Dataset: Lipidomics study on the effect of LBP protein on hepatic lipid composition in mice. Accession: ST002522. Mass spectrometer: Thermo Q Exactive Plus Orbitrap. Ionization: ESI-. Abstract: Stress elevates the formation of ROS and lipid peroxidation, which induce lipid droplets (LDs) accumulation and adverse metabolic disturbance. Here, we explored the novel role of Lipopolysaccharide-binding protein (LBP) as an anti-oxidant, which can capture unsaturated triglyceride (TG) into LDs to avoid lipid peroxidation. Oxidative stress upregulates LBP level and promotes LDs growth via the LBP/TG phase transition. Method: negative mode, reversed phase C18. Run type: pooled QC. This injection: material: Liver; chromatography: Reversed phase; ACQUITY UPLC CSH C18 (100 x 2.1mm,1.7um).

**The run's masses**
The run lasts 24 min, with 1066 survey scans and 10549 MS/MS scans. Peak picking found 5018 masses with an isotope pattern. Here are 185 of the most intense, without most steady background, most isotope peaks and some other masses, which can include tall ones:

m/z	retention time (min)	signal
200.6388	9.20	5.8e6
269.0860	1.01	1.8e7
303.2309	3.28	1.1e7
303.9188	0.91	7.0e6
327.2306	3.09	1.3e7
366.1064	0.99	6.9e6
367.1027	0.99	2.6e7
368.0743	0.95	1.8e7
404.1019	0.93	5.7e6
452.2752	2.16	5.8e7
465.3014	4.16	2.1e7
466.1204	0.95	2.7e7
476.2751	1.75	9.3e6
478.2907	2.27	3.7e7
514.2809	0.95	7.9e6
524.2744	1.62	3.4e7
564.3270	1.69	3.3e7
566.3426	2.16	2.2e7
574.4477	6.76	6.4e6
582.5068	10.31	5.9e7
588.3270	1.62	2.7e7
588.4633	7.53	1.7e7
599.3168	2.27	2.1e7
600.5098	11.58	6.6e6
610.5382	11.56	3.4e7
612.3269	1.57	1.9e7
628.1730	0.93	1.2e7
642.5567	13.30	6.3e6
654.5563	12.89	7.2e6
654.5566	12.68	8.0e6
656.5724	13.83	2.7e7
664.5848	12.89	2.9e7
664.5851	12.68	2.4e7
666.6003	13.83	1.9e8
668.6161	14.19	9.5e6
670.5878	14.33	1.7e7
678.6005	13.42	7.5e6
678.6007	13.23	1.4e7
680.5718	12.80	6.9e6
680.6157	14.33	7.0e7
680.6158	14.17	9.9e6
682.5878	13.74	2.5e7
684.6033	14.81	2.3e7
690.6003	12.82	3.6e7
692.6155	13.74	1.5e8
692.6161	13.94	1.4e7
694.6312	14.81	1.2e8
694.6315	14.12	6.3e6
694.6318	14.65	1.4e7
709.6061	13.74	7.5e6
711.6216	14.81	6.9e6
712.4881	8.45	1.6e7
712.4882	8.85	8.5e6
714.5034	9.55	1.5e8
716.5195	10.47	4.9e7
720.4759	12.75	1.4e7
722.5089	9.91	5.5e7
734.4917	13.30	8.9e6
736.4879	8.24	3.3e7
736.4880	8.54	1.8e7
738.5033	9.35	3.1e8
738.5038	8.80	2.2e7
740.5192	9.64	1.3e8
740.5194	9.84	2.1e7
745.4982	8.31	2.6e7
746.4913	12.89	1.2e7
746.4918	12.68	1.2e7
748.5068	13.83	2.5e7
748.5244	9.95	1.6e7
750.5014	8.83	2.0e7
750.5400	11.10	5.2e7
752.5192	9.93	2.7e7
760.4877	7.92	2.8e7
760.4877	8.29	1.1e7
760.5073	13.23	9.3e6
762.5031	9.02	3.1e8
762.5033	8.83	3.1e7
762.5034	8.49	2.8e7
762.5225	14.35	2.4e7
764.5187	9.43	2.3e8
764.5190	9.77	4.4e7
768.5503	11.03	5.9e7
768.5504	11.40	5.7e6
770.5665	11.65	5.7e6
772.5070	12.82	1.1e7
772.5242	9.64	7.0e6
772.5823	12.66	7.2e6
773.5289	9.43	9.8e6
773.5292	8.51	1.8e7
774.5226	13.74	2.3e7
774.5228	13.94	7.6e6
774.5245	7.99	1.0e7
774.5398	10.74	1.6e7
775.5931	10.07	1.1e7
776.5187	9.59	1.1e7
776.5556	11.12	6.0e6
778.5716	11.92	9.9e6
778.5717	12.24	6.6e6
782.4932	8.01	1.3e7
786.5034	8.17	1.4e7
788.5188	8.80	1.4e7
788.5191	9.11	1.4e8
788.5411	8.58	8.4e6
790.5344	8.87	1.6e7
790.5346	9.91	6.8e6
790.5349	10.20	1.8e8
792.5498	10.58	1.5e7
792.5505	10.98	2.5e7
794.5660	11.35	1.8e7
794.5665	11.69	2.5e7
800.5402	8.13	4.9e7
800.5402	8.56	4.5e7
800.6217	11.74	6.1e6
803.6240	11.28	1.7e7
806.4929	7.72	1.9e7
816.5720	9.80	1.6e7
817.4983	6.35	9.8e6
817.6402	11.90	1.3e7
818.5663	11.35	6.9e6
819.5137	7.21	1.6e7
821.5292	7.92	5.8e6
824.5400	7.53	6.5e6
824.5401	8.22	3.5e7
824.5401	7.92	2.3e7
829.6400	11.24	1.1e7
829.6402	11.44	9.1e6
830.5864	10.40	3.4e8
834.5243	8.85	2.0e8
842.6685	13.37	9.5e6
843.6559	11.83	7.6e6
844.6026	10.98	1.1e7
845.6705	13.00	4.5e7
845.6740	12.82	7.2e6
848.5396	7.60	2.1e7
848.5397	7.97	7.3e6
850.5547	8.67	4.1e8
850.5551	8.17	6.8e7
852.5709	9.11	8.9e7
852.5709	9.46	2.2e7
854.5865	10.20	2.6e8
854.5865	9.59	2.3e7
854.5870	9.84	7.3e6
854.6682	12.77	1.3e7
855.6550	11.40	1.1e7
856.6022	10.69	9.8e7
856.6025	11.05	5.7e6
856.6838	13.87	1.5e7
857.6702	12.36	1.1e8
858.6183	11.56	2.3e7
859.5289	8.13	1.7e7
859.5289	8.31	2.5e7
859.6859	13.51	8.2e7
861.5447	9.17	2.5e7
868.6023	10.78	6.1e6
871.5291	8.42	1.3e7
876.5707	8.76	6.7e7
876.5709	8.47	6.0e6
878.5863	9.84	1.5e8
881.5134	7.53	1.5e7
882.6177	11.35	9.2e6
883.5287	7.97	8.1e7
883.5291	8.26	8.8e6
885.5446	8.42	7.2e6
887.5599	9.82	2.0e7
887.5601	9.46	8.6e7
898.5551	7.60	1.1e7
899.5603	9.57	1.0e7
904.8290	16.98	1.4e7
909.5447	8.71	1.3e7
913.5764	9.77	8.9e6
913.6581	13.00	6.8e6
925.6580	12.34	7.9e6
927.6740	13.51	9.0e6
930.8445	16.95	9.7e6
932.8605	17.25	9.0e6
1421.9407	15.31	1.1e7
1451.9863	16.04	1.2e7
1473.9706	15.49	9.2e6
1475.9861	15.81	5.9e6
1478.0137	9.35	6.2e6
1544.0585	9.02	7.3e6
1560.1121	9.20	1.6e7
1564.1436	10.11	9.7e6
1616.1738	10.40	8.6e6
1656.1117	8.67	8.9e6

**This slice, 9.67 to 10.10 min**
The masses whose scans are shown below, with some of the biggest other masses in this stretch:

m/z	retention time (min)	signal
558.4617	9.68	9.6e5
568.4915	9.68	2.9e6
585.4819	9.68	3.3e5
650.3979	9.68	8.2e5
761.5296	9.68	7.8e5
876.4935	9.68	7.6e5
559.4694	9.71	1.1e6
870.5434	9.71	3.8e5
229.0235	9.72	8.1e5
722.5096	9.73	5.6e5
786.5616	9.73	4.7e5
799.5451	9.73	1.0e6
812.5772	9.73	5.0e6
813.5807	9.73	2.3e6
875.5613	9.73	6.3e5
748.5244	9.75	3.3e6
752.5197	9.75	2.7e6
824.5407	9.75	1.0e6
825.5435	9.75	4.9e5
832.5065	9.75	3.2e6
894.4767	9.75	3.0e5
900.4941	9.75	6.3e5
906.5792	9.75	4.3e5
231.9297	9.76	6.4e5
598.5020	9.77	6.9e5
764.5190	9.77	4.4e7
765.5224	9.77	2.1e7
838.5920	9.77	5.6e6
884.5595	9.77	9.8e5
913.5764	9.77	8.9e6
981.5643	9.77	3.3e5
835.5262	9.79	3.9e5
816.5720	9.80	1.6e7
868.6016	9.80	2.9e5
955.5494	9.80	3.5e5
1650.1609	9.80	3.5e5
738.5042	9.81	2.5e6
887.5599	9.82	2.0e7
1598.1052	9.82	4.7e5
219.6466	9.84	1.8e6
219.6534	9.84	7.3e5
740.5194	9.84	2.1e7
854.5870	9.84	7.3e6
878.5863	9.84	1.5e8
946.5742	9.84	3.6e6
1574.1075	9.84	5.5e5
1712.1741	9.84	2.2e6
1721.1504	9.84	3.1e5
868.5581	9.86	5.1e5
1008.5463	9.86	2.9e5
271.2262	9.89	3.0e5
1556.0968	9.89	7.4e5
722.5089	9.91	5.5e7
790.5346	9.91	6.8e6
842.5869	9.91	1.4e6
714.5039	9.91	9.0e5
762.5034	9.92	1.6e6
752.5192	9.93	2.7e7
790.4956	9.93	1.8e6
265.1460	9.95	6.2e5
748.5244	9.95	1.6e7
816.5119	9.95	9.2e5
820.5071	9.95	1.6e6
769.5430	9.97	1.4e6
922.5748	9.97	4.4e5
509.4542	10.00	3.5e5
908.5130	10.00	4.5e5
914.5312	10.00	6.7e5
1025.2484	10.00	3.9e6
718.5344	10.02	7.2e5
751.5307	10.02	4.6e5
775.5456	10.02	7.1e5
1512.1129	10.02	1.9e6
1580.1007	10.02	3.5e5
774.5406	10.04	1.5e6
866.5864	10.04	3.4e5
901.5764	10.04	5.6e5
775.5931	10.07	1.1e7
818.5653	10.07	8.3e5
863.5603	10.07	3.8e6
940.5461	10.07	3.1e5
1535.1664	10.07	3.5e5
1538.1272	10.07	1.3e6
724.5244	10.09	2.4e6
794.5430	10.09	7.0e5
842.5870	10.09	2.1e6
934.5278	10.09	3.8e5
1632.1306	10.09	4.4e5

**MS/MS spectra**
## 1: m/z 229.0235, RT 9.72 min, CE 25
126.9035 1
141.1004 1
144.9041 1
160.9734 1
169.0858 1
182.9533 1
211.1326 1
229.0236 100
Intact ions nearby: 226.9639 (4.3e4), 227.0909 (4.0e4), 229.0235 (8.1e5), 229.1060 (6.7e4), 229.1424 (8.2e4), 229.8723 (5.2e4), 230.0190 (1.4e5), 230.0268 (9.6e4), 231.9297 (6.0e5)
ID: Likely inorganic or metal-containing ion. Estimated probability 0.80.

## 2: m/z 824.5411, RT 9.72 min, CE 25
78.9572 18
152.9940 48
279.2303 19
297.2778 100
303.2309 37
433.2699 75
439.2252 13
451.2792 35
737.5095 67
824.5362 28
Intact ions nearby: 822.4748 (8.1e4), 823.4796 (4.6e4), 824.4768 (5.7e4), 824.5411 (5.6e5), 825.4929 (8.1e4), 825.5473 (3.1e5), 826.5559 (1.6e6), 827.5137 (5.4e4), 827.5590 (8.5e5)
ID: Lipid: PS 19:0_20:4 (C45H80NO10P, [M-H]-).
Fragment ions:
- 152.9940 C3H6O5P-
- 279.2303 C18H31O2-
- 297.2778 C19H37O2-
- 303.2309 C20H31O2-
- 433.2699 C22H42O6P-
- 439.2252 C30H31O3-
- 451.2792 C22H44O7P-
- 824.5362 C45H79NO10P- precursor

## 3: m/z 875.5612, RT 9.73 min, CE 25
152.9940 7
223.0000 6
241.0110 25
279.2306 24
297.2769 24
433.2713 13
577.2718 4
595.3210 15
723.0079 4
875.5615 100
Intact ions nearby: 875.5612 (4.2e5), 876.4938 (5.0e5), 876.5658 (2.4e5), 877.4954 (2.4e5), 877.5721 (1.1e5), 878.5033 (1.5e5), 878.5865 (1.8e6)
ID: phosphatidylinositol; PI 18:2_19:0; C46H85O13P; [M-H]-.
Fragment ions:
- 152.9940 C3H6O5P-
- 223.0000 C6H8O7P-
- 241.0110 C6H10O8P-
- 279.2306 C18H31O2-
- 297.2769 C19H37O2-
- 433.2713 C29H37O3-
- 595.3210 C28H52O11P-
- 875.5615 C46H84O13P- precursor

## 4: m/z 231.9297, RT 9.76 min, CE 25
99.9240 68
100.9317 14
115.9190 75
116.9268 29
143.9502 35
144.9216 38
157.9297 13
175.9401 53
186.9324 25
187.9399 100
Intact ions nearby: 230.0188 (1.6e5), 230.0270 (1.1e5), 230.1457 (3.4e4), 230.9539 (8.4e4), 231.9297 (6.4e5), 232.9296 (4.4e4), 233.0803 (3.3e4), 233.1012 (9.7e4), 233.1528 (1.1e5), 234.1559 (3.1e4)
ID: Likely inorganic or metal-containing ion. Estimated probability 0.80.

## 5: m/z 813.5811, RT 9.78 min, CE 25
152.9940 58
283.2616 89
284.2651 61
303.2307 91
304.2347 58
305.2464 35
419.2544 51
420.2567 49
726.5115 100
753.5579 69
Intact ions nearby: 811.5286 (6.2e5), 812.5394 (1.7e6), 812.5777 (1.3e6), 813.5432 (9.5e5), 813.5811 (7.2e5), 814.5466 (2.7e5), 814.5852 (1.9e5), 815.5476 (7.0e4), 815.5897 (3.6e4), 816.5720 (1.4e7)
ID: Ion formula C45H83NO9P-; adduct and structure open. What was isolated is the M+1 isotope of that ion. The spectrum may be mixed.

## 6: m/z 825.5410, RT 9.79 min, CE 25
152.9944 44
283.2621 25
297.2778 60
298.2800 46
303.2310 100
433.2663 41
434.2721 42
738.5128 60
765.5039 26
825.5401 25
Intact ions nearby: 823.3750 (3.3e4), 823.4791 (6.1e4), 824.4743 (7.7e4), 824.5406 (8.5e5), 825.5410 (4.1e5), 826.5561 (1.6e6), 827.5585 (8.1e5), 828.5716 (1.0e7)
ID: Likely the lipid PS 39:4 (C45H80NO10P, [M-H]-). What was isolated is the M+1 isotope of that ion. Estimated probability 0.90.

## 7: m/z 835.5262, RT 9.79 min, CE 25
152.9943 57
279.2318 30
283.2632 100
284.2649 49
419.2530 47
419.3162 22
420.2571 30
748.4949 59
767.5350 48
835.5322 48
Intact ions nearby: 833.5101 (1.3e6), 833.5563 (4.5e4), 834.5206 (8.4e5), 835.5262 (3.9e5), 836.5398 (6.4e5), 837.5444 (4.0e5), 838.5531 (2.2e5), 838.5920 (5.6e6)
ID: Ion formula C46H77NO10P-; adduct and structure open. What was isolated is the M+1 isotope of that ion.

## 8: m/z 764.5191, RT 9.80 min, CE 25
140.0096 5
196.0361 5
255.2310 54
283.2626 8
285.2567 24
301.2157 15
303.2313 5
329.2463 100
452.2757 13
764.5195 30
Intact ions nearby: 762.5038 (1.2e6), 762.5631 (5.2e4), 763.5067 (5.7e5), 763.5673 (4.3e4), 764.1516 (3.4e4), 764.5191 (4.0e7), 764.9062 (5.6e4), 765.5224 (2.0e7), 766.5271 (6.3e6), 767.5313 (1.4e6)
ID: [M-H]- of PE 16:0_22:5, C43H76NO8P (rule-based lipid annotation).
Fragment ions:
- 196.0361 C5H11NO5P-
- 255.2310 C16H31O2-
- 283.2626 C18H35O2-
- 285.2567 C21H33-
- 301.2157 C20H29O2-
- 303.2313 C20H31O2-
- 329.2463 C22H33O2-
- 452.2757 C21H43NO7P-
- 764.5195 C43H75NO8P- precursor

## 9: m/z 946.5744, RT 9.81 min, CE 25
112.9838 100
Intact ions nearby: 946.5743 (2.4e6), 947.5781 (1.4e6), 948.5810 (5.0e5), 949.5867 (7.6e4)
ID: Ion formula C50H86NNaO12P-; adduct and structure open. Another ion of the same compound would help confirm this. Estimated probability 0.98.
Fragment ions:
- 112.9838 C2H2NaO4-

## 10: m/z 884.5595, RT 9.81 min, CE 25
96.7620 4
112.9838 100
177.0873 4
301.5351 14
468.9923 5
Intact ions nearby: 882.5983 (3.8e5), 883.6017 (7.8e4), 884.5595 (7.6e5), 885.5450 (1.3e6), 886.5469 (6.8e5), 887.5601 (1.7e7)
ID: Ion formula C45H84NNaO12P-; adduct and structure open. Another ion of the same compound would help confirm this. Much of the strong signal is not assigned to this ion.

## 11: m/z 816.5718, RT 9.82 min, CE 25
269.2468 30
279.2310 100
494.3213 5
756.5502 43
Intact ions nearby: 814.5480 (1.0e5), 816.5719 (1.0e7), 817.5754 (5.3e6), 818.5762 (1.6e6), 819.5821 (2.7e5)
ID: Level 3: PC 17:0_18:2 | C43H82NO8P | [M+HCOO]-.
Fragment ions:
- 269.2468 C17H33O2-
- 279.2310 C18H31O2-
- 494.3213 C24H49NO7P-
- 756.5502 C42H79NO8P- loss of C2H4O2

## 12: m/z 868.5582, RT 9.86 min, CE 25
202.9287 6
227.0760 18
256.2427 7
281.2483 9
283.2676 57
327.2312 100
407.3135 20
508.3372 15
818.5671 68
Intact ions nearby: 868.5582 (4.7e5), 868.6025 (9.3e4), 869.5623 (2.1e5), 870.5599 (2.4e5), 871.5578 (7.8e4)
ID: Likely the lipid PC 40:6 (C48H84NO8P, [M+Cl]-).

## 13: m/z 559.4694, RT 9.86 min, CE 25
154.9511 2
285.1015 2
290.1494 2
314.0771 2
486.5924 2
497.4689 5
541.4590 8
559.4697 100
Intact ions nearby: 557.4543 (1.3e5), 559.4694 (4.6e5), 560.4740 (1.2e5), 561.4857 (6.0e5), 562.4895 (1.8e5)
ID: Ion formula probably C36H63O4-. Estimated probability 0.72.
Fragment ions:
- 497.4689 C35H61O- loss of CH2O3
- 541.4590 C36H61O3- loss of H2O
- 559.4697 C36H63O4- precursor

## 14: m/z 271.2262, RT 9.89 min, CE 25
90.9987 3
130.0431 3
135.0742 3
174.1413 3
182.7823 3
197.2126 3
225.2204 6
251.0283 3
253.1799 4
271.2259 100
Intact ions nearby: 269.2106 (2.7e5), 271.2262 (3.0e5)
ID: Ion formula C16H31O3-; adduct and structure open.

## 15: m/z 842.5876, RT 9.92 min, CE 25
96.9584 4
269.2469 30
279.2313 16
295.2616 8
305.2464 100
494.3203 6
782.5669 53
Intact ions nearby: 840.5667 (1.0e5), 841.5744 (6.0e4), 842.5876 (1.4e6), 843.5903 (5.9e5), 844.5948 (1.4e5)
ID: Level 3: PC 17:0_20:3 | C45H84NO8P | [M+HCOO]-. Chain lengths come from the fragments; sn-positions and double-bond positions are open.
Fragment ions:
- 269.2469 C17H33O2-
- 279.2313 C18H31O2-
- 295.2616 C19H35O2-
- 305.2464 C20H33O2-
- 494.3203 C24H49NO7P-
- 782.5669 C44H81NO8P- loss of C2H4O2

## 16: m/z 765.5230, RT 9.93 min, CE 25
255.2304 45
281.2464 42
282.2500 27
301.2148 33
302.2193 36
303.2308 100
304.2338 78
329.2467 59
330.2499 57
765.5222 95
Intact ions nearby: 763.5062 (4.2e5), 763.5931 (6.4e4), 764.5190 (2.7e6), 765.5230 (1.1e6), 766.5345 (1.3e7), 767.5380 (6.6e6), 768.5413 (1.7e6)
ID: Ion formula C43H75NO8P-; adduct and structure open. Estimated probability 0.97. Class: Glycerophospholipids. What was isolated is the M+1 isotope of that ion.

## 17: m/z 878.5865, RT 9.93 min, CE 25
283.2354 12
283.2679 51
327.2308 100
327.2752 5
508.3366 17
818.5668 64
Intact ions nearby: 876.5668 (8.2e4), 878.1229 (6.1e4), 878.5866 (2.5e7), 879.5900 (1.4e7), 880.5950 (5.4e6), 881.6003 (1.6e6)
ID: Appears at about the same time as scan 12, and together they fit one molecule, C48H84NO8P, as [M+Cl]- there and [M+HCOO]- here. The ion is then C49H85NO10P-.
Fragment ions:
- 327.2308 C22H31O2-
- 508.3366 C25H51NO7P-
- 818.5668 C47H81NO8P- loss of C2H4O2

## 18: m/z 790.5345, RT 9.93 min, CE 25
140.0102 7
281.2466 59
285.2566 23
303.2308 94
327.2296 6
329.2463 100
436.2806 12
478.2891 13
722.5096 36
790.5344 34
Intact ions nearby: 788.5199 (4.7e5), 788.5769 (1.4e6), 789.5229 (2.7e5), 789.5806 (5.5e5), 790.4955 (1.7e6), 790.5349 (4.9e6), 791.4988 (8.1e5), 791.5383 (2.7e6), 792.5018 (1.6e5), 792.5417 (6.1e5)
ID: [M-H]- of PE 18:1_22:5, C45H78NO8P (rule-based lipid annotation). Double-bond positions are not determined.
Fragment ions:
- 140.0102 C2H7NO4P-
- 281.2466 C18H33O2-
- 285.2566 C21H33-
- 303.2308 C20H31O2-
- 327.2296 C22H31O2-
- 329.2463 C22H33O2-
- 436.2806 C21H43NO6P-
- 478.2891 C23H45NO7P-
- 722.5096 C41H73NO7P- loss of C4H4O
- 790.5344 C45H77NO8P- precursor

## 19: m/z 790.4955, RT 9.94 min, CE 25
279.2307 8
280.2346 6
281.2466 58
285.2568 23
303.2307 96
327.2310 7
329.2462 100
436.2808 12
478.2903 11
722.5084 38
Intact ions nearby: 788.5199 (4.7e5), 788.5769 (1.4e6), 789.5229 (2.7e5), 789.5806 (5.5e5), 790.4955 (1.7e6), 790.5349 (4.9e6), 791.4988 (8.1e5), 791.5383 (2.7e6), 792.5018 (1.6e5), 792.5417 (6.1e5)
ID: Likely the lipid PE O-36:5 (C41H74NO7P, [M-H+HCOONa]-). Another ion of the same compound would help confirm this. Estimated probability 0.88. The spectrum may be mixed.
Fragment ions:
- 279.2307 C18H31O2-
- 281.2466 C18H33O2-
- 285.2568 C21H33-
- 303.2307 C20H31O2-
- 327.2310 C22H31O2-
- 329.2462 C22H33O2-
- 722.5084 C41H73NO7P- loss of CHNaO2

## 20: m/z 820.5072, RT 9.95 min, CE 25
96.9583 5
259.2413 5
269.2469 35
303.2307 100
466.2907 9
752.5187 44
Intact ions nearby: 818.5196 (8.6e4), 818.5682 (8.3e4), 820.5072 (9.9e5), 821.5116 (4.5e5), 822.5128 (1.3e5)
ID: Ion formula probably C43H76NNaO10P-.
Fragment ions:
- 259.2413 C19H31-
- 269.2469 C17H33O2-
- 303.2307 C20H31O2-
- 752.5187 C42H75NO8P- loss of CHNaO2

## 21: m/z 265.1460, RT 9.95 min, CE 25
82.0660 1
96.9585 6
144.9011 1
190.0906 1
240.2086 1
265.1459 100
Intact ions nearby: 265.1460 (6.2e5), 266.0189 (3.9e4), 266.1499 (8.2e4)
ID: Ion formula probably C12H25O4S-. Estimated probability 0.51.
Fragment ions:
- 96.9585 HO4S-
- 265.1459 C12H25O4S- precursor
Candidates for C12H26O4S [M-H]-, with the chance of each:
- Dodecyl sulfate, CCCCCCCCCCCCOS(=O)(=O)O: 32%
- other: 68%

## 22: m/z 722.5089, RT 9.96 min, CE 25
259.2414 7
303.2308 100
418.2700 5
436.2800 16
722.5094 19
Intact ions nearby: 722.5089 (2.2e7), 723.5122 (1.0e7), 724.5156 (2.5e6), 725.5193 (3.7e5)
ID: Comes out with scan 19, and together they fit one molecule, C41H74NO7P, as [M-H+HCOONa]- there and [M-H]- here. The ion is then C41H73NO7P-.
Fragment ions:
- 259.2414 C19H31-
- 303.2308 C20H31O2-
- 418.2700 C21H41NO5P-
- 436.2800 C21H43NO6P-
- 722.5094 C41H73NO7P- precursor

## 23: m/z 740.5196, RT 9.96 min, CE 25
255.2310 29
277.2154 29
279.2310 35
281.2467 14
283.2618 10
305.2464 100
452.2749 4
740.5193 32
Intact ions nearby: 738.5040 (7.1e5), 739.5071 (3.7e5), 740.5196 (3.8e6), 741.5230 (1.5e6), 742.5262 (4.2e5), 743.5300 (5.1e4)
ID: [M-H]- of PE 36:3, C41H76NO8P (rule-based lipid annotation). Sum composition; the individual chains are not resolved.
Fragment ions:
- 255.2310 C16H31O2-
- 277.2154 C18H29O2-
- 279.2310 C18H31O2-
- 281.2467 C18H33O2-
- 283.2618 C18H35O2-
- 305.2464 C20H33O2-
- 452.2749 C21H43NO7P-
- 740.5193 C41H75NO8P- precursor

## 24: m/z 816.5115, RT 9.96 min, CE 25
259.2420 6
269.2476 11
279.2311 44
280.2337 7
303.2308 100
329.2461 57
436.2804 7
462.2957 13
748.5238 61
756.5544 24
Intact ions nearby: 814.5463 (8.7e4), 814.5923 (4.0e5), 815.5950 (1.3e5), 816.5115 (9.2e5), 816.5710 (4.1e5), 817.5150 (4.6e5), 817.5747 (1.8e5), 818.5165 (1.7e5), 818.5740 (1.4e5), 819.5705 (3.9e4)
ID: Tentatively the lipid PE O-38:6 (C43H76NO7P, [M-H+HCOONa]-). Another ion of the same compound would help confirm this. Estimated probability 0.51.
Fragment ions:
- 259.2420 C19H31-
- 279.2311 C18H31O2-
- 303.2308 C20H31O2-
- 329.2461 C22H33O2-
- 748.5238 C43H75NO7P- loss of CHNaO2

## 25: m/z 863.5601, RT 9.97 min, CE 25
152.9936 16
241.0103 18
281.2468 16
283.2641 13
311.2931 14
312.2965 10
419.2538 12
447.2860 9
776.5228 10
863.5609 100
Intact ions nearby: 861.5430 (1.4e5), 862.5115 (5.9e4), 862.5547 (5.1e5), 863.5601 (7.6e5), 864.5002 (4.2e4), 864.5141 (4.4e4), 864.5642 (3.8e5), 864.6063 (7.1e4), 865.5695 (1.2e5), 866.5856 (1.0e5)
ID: phosphatidylinositol; PI 36:1; C45H85O13P; [M-H]-.
Fragment ions:
- 241.0103 C6H10O8P-
- 281.2468 C18H33O2-
- 311.2931 C20H39O2-
- 419.2538 C21H40O6P-
- 863.5609 C45H84O13P- precursor

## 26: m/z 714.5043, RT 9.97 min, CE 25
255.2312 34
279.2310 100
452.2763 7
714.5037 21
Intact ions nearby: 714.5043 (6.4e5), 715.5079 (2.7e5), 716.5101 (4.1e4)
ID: Level 3: PE 16:0_18:2 | C39H74NO8P | [M-H]-.
Fragment ions:
- 255.2312 C16H31O2-
- 279.2310 C18H31O2-
- 714.5037 C39H73NO8P- precursor

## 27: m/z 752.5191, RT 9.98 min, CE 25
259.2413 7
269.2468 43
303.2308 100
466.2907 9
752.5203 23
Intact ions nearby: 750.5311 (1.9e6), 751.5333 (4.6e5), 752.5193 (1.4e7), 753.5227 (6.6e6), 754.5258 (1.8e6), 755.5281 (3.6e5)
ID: phosphatidylethanolamine; PE 17:0_20:4; C42H76NO8P; [M-H]-. Double-bond positions are not determined.
Fragment ions:
- 259.2413 C19H31-
- 269.2468 C17H33O2-
- 303.2308 C20H31O2-
- 466.2907 C22H45NO7P-
- 752.5203 C42H75NO8P- precursor

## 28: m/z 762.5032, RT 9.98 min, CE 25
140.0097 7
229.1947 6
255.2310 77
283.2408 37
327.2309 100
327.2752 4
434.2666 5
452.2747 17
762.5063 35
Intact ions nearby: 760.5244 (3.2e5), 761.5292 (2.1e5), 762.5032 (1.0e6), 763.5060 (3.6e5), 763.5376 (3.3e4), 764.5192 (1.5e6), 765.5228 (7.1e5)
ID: phosphatidylethanolamine; PE 16:0_22:6; C43H74NO8P; [M-H]-. Double-bond positions are not determined.
Fragment ions:
- 229.1947 C17H25-
- 255.2310 C16H31O2-
- 283.2408 C21H31-
- 327.2309 C22H31O2-
- 452.2747 C21H43NO7P-
- 762.5063 C43H73NO8P- precursor

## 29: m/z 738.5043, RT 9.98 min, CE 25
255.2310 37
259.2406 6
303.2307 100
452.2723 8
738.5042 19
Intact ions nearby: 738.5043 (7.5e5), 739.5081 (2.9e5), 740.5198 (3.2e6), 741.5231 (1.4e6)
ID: phosphatidylethanolamine; PE 16:0_20:4; C41H74NO8P; [M-H]-. Chain lengths come from the fragments; sn-positions and double-bond positions are open.
Fragment ions:
- 255.2310 C16H31O2-
- 259.2406 C19H31-
- 303.2307 C20H31O2-
- 738.5042 C41H73NO8P- precursor

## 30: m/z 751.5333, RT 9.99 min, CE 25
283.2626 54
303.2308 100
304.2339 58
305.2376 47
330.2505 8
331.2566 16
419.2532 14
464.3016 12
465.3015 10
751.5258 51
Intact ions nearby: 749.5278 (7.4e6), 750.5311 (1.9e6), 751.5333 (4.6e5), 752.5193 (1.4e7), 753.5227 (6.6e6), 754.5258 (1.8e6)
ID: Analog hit: PE O-38:5 | [M-H]- | delta +0.9952 | +N -CH. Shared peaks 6, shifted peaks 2. Formula C42H77N2O7P, [M-H]-. The link is tentative.
Fragment ions:
- 303.2308 C20H31O2-
- 751.5258 C42H76N2O7P- precursor

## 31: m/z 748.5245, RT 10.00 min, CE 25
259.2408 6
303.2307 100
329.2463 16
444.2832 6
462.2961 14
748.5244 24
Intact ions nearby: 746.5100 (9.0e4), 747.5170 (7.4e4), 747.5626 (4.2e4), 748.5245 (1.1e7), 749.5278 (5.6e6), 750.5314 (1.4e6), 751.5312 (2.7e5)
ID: Comes out with scan 24, and the two masses fit one molecule, C43H76NO7P, as [M-H+HCOONa]- there and [M-H]- here. So this ion is probably C43H75NO7P-.
Fragment ions:
- 259.2408 C19H31-
- 303.2307 C20H31O2-
- 329.2463 C22H33O2-
- 462.2961 C23H45NO6P-
- 748.5244 C43H75NO7P- precursor

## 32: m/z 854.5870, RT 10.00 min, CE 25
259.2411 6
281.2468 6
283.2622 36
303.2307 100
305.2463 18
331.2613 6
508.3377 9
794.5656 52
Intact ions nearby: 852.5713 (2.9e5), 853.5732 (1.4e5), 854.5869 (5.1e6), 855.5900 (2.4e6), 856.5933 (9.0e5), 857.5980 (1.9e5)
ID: Lipid: PC 18:0_20:4 (C46H84NO8P, [M+HCOO]-).
Fragment ions:
- 259.2411 C19H31-
- 281.2468 C18H33O2-
- 283.2622 C18H35O2-
- 303.2307 C20H31O2-
- 305.2463 C20H33O2-
- 331.2613 C22H35O2-
- 508.3377 C25H51NO7P-
- 794.5656 C45H81NO8P- loss of C2H4O2

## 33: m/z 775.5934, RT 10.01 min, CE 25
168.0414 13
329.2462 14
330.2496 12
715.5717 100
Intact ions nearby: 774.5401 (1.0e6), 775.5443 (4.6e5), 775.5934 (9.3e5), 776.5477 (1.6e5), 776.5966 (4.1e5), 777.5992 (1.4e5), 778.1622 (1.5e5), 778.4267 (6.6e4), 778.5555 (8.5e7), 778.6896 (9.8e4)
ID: [M+HCOO]- of SM 36:1;O2, C41H83N2O6P (rule-based lipid annotation). Sum composition; the individual chains are not resolved.
Fragment ions:
- 168.0414 C4H11NO4P-
- 329.2462 C22H33O2-
- 715.5717 C40H80N2O6P- loss of C2H4O2

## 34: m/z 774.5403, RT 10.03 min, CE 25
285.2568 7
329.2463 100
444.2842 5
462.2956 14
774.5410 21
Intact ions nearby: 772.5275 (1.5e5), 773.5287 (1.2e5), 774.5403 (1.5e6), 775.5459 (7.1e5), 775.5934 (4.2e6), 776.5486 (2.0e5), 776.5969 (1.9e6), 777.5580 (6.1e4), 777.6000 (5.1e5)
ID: Tentatively the lipid PE O-40:7 (C45H78NO7P, [M-H]-). Estimated probability 0.54.
Fragment ions:
- 285.2568 C21H33-
- 329.2463 C22H33O2-
- 444.2842 C23H43NO5P-
- 462.2956 C23H45NO6P-
- 774.5410 C45H77NO7P- precursor

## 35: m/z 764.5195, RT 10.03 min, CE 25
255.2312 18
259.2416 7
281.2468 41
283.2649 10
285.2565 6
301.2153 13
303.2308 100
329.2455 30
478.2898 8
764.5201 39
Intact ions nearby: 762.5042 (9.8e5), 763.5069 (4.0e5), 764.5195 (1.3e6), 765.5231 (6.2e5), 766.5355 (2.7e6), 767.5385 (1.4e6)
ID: Level 3: PE 38:5 | C43H76NO8P | [M-H]-.
Fragment ions:
- 255.2312 C16H31O2-
- 259.2416 C19H31-
- 281.2468 C18H33O2-
- 285.2565 C21H33-
- 301.2153 C20H29O2-
- 303.2308 C20H31O2-
- 329.2455 C22H33O2-
- 478.2898 C23H45NO7P-
- 764.5201 C43H75NO8P- precursor

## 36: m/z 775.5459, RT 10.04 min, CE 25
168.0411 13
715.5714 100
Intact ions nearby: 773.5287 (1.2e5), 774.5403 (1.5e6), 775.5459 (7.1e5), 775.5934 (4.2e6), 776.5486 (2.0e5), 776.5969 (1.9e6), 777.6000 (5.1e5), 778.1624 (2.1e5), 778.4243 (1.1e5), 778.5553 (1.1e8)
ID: Ion formula C42H80O10P-; adduct and structure open. This scan alone may not settle the call. The spectrum may be mixed.

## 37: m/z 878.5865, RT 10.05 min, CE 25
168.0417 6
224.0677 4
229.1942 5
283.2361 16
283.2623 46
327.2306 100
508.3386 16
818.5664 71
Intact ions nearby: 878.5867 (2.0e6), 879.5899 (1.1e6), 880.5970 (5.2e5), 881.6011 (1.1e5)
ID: Comes out with scan 12, and the two masses fit one molecule, C48H84NO8P, as [M+Cl]- there and [M+HCOO]- here. phosphatidylcholine; PC 18:0_22:6; C48H84NO8P; [M+HCOO]-.
Fragment ions:
- 168.0417 C4H11NO4P-
- 224.0677 C7H15NO5P-
- 229.1942 C17H25-
- 283.2623 C18H35O2-
- 327.2306 C22H31O2-
- 508.3386 C32H46NO4-
- 818.5664 C47H81NO8P- loss of C2H4O2

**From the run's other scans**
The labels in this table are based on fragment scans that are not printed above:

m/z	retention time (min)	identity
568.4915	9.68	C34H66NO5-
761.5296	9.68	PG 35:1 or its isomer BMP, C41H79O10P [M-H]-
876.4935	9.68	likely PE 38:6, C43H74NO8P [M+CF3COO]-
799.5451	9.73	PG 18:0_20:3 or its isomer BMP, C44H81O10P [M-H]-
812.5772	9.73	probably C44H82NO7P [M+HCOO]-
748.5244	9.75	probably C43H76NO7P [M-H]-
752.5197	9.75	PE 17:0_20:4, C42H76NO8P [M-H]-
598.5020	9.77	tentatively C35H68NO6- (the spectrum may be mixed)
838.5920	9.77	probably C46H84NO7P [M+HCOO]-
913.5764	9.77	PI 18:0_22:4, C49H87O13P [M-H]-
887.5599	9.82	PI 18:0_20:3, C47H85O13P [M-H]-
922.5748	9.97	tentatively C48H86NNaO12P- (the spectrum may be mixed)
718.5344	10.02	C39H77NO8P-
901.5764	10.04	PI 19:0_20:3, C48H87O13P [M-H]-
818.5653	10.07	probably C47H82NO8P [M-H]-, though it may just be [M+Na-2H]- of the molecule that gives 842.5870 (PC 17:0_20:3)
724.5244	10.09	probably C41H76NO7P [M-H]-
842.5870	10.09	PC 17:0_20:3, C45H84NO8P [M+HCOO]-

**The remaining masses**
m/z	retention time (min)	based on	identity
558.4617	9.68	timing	probably [M+Cl]- of the molecule that gives 568.4915 (C33H65NO3)
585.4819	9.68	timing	probably [M+NO3]- of the molecule that gives 568.4915 (C33H65NO3)
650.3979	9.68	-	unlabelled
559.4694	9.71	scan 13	tentatively C36H63O4-
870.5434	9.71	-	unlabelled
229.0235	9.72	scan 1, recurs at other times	probably an inorganic or metal-containing ion (perhaps background, or a peak's tail)
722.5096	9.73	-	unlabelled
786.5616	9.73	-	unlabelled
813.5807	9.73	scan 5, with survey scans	probably an isotope peak of 812.5772
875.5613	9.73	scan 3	PI 18:2_19:0, C46H85O13P [M-H]-
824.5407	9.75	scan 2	PS 19:0_20:4, C45H80NO10P [M-H]-
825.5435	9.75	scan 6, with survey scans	probably an isotope peak of 824.5407
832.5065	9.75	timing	probably [M-H+HCOONa]- of the molecule that gives 764.5190 (PE 16:0_22:5)
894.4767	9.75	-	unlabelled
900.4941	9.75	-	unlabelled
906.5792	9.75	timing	probably [M+HCOO+HCOONa]- of the molecule that gives 838.5920 (C46H84NO7P)
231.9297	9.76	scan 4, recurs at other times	probably an inorganic or metal-containing ion (perhaps background, or a peak's tail)
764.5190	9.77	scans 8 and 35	PE 16:0_22:5, C43H76NO8P [M-H]-
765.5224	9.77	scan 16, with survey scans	probably an isotope peak of 764.5190
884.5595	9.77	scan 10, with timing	probably [M+HCOO+HCOONa]- of the molecule that gives 816.5720 (PC 17:0_18:2)
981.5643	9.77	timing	probably [M-H+HCOONa]- of the molecule that gives 913.5764 (PI 18:0_22:4)
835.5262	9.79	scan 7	perhaps an isotope peak of C46H77NO10P-
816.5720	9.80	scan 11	PC 17:0_18:2, C43H82NO8P [M+HCOO]-
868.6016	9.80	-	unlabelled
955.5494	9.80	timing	probably [M-H+HCOONa]- of the molecule that gives 887.5599 (PI 18:0_20:3)
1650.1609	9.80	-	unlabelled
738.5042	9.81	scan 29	PE 16:0_20:4, C41H74NO8P [M-H]-
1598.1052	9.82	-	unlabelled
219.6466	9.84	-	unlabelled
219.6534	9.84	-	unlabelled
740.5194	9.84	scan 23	PE 36:3, C41H76NO8P [M-H]-
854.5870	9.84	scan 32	PC 18:0_20:4, C46H84NO8P [M+HCOO]-
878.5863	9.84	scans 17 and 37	PC 18:0_22:6, C48H84NO8P [M+HCOO]-
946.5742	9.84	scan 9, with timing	probably [M+HCOO+HCOONa]- of the molecule that gives 878.5863 (PC 18:0_22:6)
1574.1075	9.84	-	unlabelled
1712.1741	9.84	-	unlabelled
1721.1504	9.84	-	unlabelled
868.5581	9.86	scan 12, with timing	probably [M+Cl]- of the molecule that gives 878.5863 (PC 18:0_22:6)
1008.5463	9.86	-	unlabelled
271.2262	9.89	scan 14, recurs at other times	probably C16H31O3- (perhaps background, or a peak's tail)
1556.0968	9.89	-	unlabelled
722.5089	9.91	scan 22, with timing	probably [M-H]- of the molecule that gives 790.4956 (likely PE O-36:5)
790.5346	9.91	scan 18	PE 18:1_22:5, C45H78NO8P [M-H]-
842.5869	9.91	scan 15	PC 17:0_20:3, C45H84NO8P [M+HCOO]-
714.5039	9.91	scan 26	PE 16:0_18:2, C39H74NO8P [M-H]-
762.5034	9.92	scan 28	PE 16:0_22:6, C43H74NO8P [M-H]-
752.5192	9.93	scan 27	PE 17:0_20:4, C42H76NO8P [M-H]-
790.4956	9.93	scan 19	likely PE O-36:5, C41H74NO7P [M-H+HCOONa]- (the spectrum may be mixed)
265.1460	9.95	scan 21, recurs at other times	tentatively C12H25O4S- (perhaps background, or a peak's tail)
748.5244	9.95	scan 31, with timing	probably [M-H]- of the molecule that gives 816.5119 (tentatively PE O-38:6)
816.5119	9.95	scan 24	tentatively PE O-38:6, C43H76NO7P [M-H+HCOONa]-
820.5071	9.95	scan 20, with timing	probably [M-H+HCOONa]- of the molecule that gives 752.5192 (PE 17:0_20:4)
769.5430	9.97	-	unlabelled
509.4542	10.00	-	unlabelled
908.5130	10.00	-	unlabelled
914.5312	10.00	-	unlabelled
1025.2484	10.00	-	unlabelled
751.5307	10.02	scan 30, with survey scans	probably an isotope peak of 748.5244, and not the ion that its scan alone suggests
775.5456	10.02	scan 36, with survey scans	probably an isotope peak of 774.5406, and not the ion that its scan alone suggests
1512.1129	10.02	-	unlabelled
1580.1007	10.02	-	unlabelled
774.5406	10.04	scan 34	tentatively PE O-40:7, C45H78NO7P [M-H]-
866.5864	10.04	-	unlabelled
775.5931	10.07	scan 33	SM 36:1;O2, C41H83N2O6P [M+HCOO]-
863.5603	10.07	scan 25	PI 36:1, C45H85O13P [M-H]-
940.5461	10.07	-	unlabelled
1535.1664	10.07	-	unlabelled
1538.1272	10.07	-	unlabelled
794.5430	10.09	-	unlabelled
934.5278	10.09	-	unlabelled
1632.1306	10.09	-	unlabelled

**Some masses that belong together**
- At 9.68 min, 3 masses probably come from one molecule, C33H65NO3: 568.4915 [M+HCOO]-, 558.4617 [M+Cl]- and 585.4819 [M+NO3]-.
- At 9.77 min, 2 masses probably come from one molecule, PE 16:0_22:5 (C43H76NO8P): 764.5190 [M-H]- and 832.5065 [M-H+HCOONa]-.
- At 9.77 min, 2 masses probably come from one molecule, PI 18:0_22:4 (C49H87O13P): 913.5764 [M-H]- and 981.5643 [M-H+HCOONa]-.
- At 9.77 min, 2 masses probably come from one molecule, C46H84NO7P: 838.5920 [M+HCOO]- and 906.5792 [M+HCOO+HCOONa]-.
- At 9.80 min, 2 masses probably come from one molecule, PC 17:0_18:2 (C43H82NO8P): 816.5720 [M+HCOO]- and 884.5595 [M+HCOO+HCOONa]-.
- At 9.82 min, 2 masses probably come from one molecule, PI 18:0_20:3 (C47H85O13P): 887.5599 [M-H]- and 955.5494 [M-H+HCOONa]-.
- At 9.84 min, 3 masses probably come from one molecule, PC 18:0_22:6 (C48H84NO8P): 878.5863 [M+HCOO]-, 868.5581 [M+Cl]- and 946.5742 [M+HCOO+HCOONa]-.
- At 9.93 min, 2 masses probably come from one molecule, PE 17:0_20:4 (C42H76NO8P): 752.5192 [M-H]- and 820.5071 [M-H+HCOONa]-.
- At 9.93 min, 2 masses probably come from one molecule, likely PE O-36:5 (C41H74NO7P): 790.4956 [M-H+HCOONa]- and 722.5089 [M-H]-.
- At 9.95 min, 2 masses probably come from one molecule, tentatively PE O-38:6 (C43H76NO7P): 816.5119 [M-H+HCOONa]- and 748.5244 [M-H]-.